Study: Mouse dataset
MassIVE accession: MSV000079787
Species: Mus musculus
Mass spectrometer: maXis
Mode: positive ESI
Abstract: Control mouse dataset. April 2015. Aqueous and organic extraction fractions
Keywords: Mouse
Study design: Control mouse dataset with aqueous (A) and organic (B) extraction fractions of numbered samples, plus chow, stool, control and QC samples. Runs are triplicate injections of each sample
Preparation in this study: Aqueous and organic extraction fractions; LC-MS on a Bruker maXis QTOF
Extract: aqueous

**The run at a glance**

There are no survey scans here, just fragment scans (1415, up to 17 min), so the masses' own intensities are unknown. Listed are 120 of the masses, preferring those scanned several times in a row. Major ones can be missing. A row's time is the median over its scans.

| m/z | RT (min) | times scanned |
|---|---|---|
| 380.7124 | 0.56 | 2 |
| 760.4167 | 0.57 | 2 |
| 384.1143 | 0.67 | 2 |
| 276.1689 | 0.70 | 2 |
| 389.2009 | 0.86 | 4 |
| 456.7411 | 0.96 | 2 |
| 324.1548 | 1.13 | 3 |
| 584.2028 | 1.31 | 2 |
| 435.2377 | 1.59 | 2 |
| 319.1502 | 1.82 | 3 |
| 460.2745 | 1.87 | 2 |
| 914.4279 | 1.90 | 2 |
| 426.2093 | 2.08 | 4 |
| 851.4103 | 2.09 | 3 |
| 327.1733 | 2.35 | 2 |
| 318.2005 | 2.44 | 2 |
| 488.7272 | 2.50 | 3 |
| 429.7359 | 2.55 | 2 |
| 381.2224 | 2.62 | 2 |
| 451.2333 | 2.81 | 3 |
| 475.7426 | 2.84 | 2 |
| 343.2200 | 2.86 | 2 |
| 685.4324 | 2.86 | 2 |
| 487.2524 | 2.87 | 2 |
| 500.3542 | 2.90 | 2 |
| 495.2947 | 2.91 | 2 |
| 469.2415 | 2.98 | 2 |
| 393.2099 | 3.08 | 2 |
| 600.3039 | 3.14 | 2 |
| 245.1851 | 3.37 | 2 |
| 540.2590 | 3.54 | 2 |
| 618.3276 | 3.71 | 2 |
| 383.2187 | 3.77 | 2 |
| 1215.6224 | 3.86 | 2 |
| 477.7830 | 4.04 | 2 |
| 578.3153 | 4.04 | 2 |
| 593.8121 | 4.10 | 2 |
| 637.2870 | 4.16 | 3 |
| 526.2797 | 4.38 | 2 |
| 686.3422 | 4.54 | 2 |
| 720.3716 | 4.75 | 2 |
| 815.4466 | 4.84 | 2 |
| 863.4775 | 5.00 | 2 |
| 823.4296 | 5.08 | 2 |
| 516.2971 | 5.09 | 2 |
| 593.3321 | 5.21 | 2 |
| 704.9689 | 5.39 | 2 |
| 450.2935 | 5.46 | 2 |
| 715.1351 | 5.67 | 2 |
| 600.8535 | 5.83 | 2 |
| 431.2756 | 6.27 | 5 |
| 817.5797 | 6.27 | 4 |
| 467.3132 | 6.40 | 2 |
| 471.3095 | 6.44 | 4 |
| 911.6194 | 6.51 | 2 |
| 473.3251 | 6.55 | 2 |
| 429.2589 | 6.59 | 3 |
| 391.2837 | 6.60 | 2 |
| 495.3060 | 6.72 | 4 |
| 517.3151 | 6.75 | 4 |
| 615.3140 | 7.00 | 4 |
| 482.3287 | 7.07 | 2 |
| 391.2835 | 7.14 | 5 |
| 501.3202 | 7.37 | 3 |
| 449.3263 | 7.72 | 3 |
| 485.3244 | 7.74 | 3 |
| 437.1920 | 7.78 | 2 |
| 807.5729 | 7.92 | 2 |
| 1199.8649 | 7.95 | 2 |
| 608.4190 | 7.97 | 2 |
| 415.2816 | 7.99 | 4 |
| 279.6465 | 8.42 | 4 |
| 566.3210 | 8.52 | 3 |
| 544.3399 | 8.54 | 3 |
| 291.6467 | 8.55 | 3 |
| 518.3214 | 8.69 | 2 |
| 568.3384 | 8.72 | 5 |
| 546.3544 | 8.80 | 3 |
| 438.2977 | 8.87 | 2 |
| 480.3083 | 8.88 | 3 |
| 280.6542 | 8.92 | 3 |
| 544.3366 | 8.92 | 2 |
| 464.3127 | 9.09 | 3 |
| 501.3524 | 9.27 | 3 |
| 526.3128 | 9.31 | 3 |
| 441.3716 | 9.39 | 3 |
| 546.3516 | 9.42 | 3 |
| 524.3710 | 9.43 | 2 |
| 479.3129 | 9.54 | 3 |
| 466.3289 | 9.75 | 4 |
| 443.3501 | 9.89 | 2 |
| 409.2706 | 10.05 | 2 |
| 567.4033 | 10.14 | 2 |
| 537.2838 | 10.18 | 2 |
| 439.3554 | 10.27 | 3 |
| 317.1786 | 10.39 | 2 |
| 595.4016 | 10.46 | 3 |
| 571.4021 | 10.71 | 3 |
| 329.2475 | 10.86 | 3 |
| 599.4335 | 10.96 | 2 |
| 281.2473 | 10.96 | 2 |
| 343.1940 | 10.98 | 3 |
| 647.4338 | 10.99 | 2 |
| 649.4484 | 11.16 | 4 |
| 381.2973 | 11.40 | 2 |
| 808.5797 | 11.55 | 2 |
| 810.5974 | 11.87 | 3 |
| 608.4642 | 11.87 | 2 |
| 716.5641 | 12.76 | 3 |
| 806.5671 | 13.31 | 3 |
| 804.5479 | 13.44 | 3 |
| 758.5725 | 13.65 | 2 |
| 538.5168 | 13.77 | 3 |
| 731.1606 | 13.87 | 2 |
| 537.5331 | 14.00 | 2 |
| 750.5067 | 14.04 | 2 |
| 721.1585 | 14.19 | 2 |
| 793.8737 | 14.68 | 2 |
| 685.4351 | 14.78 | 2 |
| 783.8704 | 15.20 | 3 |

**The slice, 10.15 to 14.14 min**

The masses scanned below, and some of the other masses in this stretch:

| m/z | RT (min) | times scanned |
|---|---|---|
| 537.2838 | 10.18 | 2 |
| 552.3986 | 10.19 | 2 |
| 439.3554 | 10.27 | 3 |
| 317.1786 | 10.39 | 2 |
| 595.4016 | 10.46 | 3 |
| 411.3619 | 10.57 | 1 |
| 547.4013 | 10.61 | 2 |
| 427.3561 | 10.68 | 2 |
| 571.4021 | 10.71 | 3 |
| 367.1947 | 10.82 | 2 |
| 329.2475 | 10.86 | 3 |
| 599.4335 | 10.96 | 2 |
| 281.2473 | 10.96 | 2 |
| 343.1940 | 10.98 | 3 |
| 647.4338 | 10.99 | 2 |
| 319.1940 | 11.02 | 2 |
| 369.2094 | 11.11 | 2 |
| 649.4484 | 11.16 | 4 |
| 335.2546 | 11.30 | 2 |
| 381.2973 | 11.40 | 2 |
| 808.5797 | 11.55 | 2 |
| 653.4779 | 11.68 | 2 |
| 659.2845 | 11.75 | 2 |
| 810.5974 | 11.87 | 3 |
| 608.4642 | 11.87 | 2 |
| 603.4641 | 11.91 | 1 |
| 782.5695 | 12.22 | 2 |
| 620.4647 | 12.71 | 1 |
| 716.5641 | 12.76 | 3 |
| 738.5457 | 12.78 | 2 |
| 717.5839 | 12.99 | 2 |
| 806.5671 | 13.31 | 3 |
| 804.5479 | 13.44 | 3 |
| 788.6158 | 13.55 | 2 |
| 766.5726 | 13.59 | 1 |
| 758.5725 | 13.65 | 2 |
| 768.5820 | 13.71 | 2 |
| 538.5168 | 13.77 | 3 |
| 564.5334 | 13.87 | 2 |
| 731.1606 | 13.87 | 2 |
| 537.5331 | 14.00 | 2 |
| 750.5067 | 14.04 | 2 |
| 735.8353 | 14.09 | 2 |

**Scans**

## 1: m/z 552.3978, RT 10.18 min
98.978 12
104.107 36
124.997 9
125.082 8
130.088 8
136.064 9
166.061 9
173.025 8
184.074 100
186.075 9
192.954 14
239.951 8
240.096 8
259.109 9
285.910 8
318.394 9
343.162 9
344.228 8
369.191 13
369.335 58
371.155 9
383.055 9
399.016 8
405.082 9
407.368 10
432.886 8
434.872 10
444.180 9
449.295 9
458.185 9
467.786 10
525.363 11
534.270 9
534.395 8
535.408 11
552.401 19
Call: A weak lead: LPC 20:0, C28H58NO7P, [M+H]+. A better scan would help confirm this.
Peak assignments:
- 104.107 C5H14NO+
- 186.075 C8H12NO4+
- 369.335 C23H45O3+
- 552.401 C28H59NO7P+ (precursor)

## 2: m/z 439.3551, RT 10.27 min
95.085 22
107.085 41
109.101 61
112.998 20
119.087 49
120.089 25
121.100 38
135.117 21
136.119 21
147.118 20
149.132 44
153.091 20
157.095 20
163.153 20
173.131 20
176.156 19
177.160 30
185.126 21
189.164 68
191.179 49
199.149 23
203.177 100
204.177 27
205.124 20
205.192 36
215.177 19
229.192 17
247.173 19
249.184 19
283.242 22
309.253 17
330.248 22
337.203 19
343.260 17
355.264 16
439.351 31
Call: The ion is C30H47O2+. Much of the strong signal is not assigned to this ion.

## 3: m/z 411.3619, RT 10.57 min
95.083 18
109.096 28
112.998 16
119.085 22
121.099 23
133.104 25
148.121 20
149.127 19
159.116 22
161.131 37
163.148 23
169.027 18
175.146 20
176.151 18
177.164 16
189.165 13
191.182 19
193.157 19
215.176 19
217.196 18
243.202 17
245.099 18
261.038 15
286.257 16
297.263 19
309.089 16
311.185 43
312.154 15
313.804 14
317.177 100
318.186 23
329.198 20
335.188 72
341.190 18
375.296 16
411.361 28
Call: Best ion formula, uncertain: C29H47O+. A better scan would help confirm this. Much of the strong signal is not assigned to this ion.

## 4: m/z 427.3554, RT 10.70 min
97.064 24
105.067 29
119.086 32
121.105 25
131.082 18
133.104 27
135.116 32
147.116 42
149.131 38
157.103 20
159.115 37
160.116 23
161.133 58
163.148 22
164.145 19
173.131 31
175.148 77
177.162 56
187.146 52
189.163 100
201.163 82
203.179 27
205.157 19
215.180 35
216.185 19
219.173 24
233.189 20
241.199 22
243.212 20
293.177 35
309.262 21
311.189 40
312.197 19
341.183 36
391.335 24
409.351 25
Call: The ion is C29H47O2+.
Peak assignments:
- 97.064 C6H9O+
- 135.116 C10H15+
- 147.116 C11H15+
- 149.131 C11H17+
- 159.115 C12H15+
- 163.148 C12H19+
- 173.131 C13H17+
- 175.148 C13H19+
- 177.162 C13H21+
- 189.163 C14H21+
- 201.163 C15H21+
- 203.179 C15H23+
- 205.157 C14H21O+
- 215.180 C16H23+
- 219.173 C15H23O+
- 233.189 C16H25O+
- 391.335 C29H43+ (loss of 2 H2O)

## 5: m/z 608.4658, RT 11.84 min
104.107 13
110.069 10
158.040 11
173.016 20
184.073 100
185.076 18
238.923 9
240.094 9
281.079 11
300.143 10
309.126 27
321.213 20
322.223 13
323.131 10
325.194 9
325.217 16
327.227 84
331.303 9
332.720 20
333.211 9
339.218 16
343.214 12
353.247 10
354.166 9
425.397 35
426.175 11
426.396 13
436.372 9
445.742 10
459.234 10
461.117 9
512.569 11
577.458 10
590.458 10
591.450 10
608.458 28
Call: Fragments are those of a lysophosphatidylcholine. Mass fits LPC 24:0, C32H66NO7P, as [M+H]+.
Peak assignments:
- 104.107 C5H14NO+
- 184.073 C5H15NO4P+
- 327.227 C15H36O5P+
- 354.166 C14H29NO7P+
- 425.397 C27H53O3+
- 608.458 C32H67NO7P+ (precursor)

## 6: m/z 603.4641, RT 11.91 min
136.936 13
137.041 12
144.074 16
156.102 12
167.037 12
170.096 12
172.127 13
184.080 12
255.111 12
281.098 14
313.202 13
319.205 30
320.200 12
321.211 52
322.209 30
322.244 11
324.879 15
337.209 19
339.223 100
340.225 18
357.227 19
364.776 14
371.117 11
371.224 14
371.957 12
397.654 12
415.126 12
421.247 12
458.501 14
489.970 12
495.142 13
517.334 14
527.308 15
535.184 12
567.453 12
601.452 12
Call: Small ions: 170.096 C12H12N+, 156.102 C8H14NO2+. No confident formula. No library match.

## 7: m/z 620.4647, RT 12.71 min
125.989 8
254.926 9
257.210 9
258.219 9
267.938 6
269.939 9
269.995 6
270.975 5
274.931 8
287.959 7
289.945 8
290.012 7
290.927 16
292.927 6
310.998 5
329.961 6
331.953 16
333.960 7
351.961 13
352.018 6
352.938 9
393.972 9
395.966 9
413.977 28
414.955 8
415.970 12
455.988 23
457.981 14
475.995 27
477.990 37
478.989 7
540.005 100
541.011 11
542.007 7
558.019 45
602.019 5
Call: The ion is C33H67NO7P+. A better scan would help confirm this. Much of the strong signal is not assigned to this ion.

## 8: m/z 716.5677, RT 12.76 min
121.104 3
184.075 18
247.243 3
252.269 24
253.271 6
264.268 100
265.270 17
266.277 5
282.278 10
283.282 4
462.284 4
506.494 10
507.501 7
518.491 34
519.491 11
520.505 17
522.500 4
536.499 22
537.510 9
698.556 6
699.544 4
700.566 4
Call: Likely formula C40H77NO9 ([M+H]+, ion C40H78NO9+). Class: Sphingolipids.
Peak assignments:
- 184.075 C12H10NO+
- 252.269 C17H34N+
- 264.268 C18H34N+
- 282.278 C18H36NO+
- 506.494 C33H64NO2+
- 518.491 C34H64NO2+
- 519.491 C38H63+
- 520.505 C34H66NO2+
- 536.499 C34H66NO3+
- 698.556 C40H76NO8+ (loss of H2O)

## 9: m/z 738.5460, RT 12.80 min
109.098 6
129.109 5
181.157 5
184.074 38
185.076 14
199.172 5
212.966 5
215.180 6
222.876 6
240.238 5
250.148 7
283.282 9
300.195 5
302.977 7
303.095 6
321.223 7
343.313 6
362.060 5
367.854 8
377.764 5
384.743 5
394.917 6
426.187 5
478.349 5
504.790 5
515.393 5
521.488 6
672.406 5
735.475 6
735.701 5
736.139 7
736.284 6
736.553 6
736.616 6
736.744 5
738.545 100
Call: Comes out with scan 8, and together they fit one molecule, C40H77NO9, as [M+H]+ there and [M+Na]+ here. Going by this scan only: Level 3: PC O-34:5 | C42H76NO7P | [M+H]+.
Peak assignments:
- 215.180 C16H23+
- 300.195 C19H26NO2+
- 521.488 C34H65O3+
- 738.545 C42H77NO7P+ (precursor)

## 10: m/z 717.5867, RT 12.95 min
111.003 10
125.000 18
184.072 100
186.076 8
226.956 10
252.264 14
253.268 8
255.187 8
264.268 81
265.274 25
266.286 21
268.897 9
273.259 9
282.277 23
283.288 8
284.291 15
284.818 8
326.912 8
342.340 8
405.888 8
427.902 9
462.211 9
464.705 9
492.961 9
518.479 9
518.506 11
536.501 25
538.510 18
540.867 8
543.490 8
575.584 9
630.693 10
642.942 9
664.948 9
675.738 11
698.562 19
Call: SM 35:1;O2, C40H81N2O6P, [M+H]+; sphingomyelin by its class-specific fragments.
Peak assignments:
- 125.000 C2H6O4P+
- 184.072 C5H15NO4P+
- 264.268 C18H34N+
- 282.277 C18H36NO+
- 536.501 C34H66NO3+
- 543.490 C33H68O3P+
- 575.584 C38H75N2O+

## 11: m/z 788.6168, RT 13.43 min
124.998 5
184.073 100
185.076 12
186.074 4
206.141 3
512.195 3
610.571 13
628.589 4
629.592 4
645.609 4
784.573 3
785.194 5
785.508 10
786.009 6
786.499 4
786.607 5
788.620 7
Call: Fragments are those of a phosphatidylcholine. Mass fits PC 36:1, C44H86NO8P, as [M+H]+. Only the total of carbons and double bonds is known.
Peak assignments:
- 184.073 C5H15NO4P+
- 610.571 C38H76NO4+
- 788.620 C44H87NO8P+ (precursor)

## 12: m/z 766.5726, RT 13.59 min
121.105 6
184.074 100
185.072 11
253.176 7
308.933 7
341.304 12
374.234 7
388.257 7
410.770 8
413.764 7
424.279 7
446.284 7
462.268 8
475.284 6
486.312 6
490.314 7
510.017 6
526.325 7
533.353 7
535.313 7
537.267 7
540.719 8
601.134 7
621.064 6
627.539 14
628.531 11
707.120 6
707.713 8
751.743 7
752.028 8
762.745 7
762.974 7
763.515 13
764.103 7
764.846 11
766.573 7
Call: [M+H]+ of PC O-36:5, C44H80NO7P (rule-based lipid annotation).
Peak assignments:
- 184.074 C5H15NO4P+
- 341.304 C21H41O3+
- 424.279 C20H43NO6P+
- 526.325 C28H49NO6P+
- 766.573 C44H81NO7P+ (precursor)

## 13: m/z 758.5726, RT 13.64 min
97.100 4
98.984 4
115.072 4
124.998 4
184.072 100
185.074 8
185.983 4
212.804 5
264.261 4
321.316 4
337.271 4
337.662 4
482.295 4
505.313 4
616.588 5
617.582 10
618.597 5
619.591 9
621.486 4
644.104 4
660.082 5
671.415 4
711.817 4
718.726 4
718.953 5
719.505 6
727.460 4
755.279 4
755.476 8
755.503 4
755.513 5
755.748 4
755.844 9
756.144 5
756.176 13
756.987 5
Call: [M+H]+ of PC 34:2, C42H80NO8P (rule-based lipid annotation). Sum composition; the individual chains are not resolved.
Peak assignments:
- 184.072 C5H15NO4P+
- 617.582 C41H77O3+

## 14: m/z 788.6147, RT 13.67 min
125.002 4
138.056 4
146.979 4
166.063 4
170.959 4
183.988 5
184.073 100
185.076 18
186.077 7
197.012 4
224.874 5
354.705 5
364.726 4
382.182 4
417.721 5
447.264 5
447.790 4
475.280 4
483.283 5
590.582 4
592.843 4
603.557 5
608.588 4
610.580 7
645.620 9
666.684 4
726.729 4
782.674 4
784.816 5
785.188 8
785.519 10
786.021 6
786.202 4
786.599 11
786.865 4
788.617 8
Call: Likely formula C44H86NO8P ([M+H]+, ion C44H87NO8P+). Class: Glycerophospholipids.
Peak assignments:
- 166.063 C5H13NO3P+
- 184.073 C5H15NO4P+
- 590.582 C39H76NO2+
- 788.617 C44H87NO8P+ (precursor)

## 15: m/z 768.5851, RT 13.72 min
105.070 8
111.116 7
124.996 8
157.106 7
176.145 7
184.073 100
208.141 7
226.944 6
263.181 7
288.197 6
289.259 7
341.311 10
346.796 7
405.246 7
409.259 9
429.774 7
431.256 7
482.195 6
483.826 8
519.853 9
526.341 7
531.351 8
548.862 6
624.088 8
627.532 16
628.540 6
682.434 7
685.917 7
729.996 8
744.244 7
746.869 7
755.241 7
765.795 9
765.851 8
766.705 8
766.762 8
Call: Lipid: PC O-36:4 (C44H82NO7P, [M+H]+).
Peak assignments:
- 105.070 C8H9+
- 111.116 C8H15+
- 184.073 C5H15NO4P+
- 431.256 C22H40O6P+
- 627.532 C41H71O4+
- 628.540 C37H75NO4P+

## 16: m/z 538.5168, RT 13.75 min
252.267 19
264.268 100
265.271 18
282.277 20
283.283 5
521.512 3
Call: Lipid: Cer 18:1;O2/16:0 (C34H67NO3, [M+H]+). Double-bond positions are not determined.
Peak assignments:
- 252.267 C17H34N+
- 264.268 C18H34N+
- 282.277 C18H36NO+

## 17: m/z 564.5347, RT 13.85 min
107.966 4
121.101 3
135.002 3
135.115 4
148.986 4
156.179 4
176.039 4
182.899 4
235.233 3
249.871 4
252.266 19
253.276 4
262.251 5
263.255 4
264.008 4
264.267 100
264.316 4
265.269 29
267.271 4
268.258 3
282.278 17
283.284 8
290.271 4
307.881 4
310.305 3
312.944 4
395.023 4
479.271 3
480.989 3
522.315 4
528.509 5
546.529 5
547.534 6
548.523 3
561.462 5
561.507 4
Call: ceramide; Cer 18:1;O2/18:1; C36H69NO3; [M+H]+.
Peak assignments:
- 262.251 C18H32N+
- 264.267 C18H34N+
- 282.278 C18H36NO+
- 528.509 C36H66NO+ (loss of 2 H2O)

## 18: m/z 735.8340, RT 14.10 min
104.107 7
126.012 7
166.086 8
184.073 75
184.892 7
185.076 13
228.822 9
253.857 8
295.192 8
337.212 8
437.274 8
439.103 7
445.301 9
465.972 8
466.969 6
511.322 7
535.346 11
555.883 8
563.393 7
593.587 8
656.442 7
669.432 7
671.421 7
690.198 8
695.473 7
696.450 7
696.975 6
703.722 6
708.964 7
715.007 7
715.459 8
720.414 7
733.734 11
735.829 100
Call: Small ions: 166.086 C9H12NO2+, 104.107 C5H14NO+. No confident formula. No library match.

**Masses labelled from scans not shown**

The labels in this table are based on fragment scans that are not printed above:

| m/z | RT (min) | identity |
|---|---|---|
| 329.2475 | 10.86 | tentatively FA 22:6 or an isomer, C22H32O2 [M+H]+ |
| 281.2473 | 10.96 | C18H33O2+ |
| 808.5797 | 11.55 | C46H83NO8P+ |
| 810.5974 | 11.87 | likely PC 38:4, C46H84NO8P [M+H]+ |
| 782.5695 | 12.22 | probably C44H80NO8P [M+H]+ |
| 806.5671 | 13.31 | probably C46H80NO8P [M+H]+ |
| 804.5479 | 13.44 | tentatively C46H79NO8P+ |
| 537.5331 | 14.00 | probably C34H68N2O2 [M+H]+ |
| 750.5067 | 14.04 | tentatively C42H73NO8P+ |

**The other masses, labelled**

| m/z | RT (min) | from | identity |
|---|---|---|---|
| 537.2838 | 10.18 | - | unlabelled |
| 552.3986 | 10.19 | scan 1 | tentatively LPC 20:0, C28H58NO7P [M+H]+ |
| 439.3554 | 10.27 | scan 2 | probably C30H47O2+ (the spectrum may be mixed) |
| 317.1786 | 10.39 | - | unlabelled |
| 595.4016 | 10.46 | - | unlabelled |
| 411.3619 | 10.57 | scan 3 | tentatively C29H47O+ (the spectrum may be mixed) |
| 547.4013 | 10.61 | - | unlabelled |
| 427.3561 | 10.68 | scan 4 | C29H47O2+ |
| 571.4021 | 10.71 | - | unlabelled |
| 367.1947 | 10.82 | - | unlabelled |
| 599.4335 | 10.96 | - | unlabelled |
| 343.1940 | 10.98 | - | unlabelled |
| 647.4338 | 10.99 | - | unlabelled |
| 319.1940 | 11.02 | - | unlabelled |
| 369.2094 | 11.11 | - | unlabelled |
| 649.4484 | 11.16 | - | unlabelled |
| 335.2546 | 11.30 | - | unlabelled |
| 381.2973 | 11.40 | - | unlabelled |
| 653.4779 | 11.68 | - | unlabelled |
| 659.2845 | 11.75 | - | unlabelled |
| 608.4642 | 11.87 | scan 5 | LPC 24:0, C32H66NO7P [M+H]+ |
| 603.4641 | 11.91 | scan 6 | unlabelled |
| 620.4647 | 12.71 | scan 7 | probably C33H67NO7P+ (the spectrum may be mixed) |
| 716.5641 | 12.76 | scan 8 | probably C40H77NO9 [M+H]+ |
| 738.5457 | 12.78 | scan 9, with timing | PC O-34:5, C42H76NO7P [M+H]+, though it may just be [M+Na]+ of the molecule that gives 716.5641 (C40H77NO9) |
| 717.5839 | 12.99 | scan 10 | SM 35:1;O2, C40H81N2O6P [M+H]+ |
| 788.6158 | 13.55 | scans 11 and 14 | PC 36:1, C44H86NO8P [M+H]+ |
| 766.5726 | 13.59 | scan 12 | PC O-36:5, C44H80NO7P [M+H]+ |
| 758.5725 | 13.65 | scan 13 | PC 34:2, C42H80NO8P [M+H]+ |
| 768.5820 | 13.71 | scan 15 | PC O-36:4, C44H82NO7P [M+H]+ |
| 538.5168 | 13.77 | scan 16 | Cer 18:1;O2/16:0, C34H67NO3 [M+H]+ |
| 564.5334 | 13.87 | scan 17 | Cer 18:1;O2/18:1, C36H69NO3 [M+H]+ |
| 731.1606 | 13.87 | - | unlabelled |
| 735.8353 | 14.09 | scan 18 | unlabelled |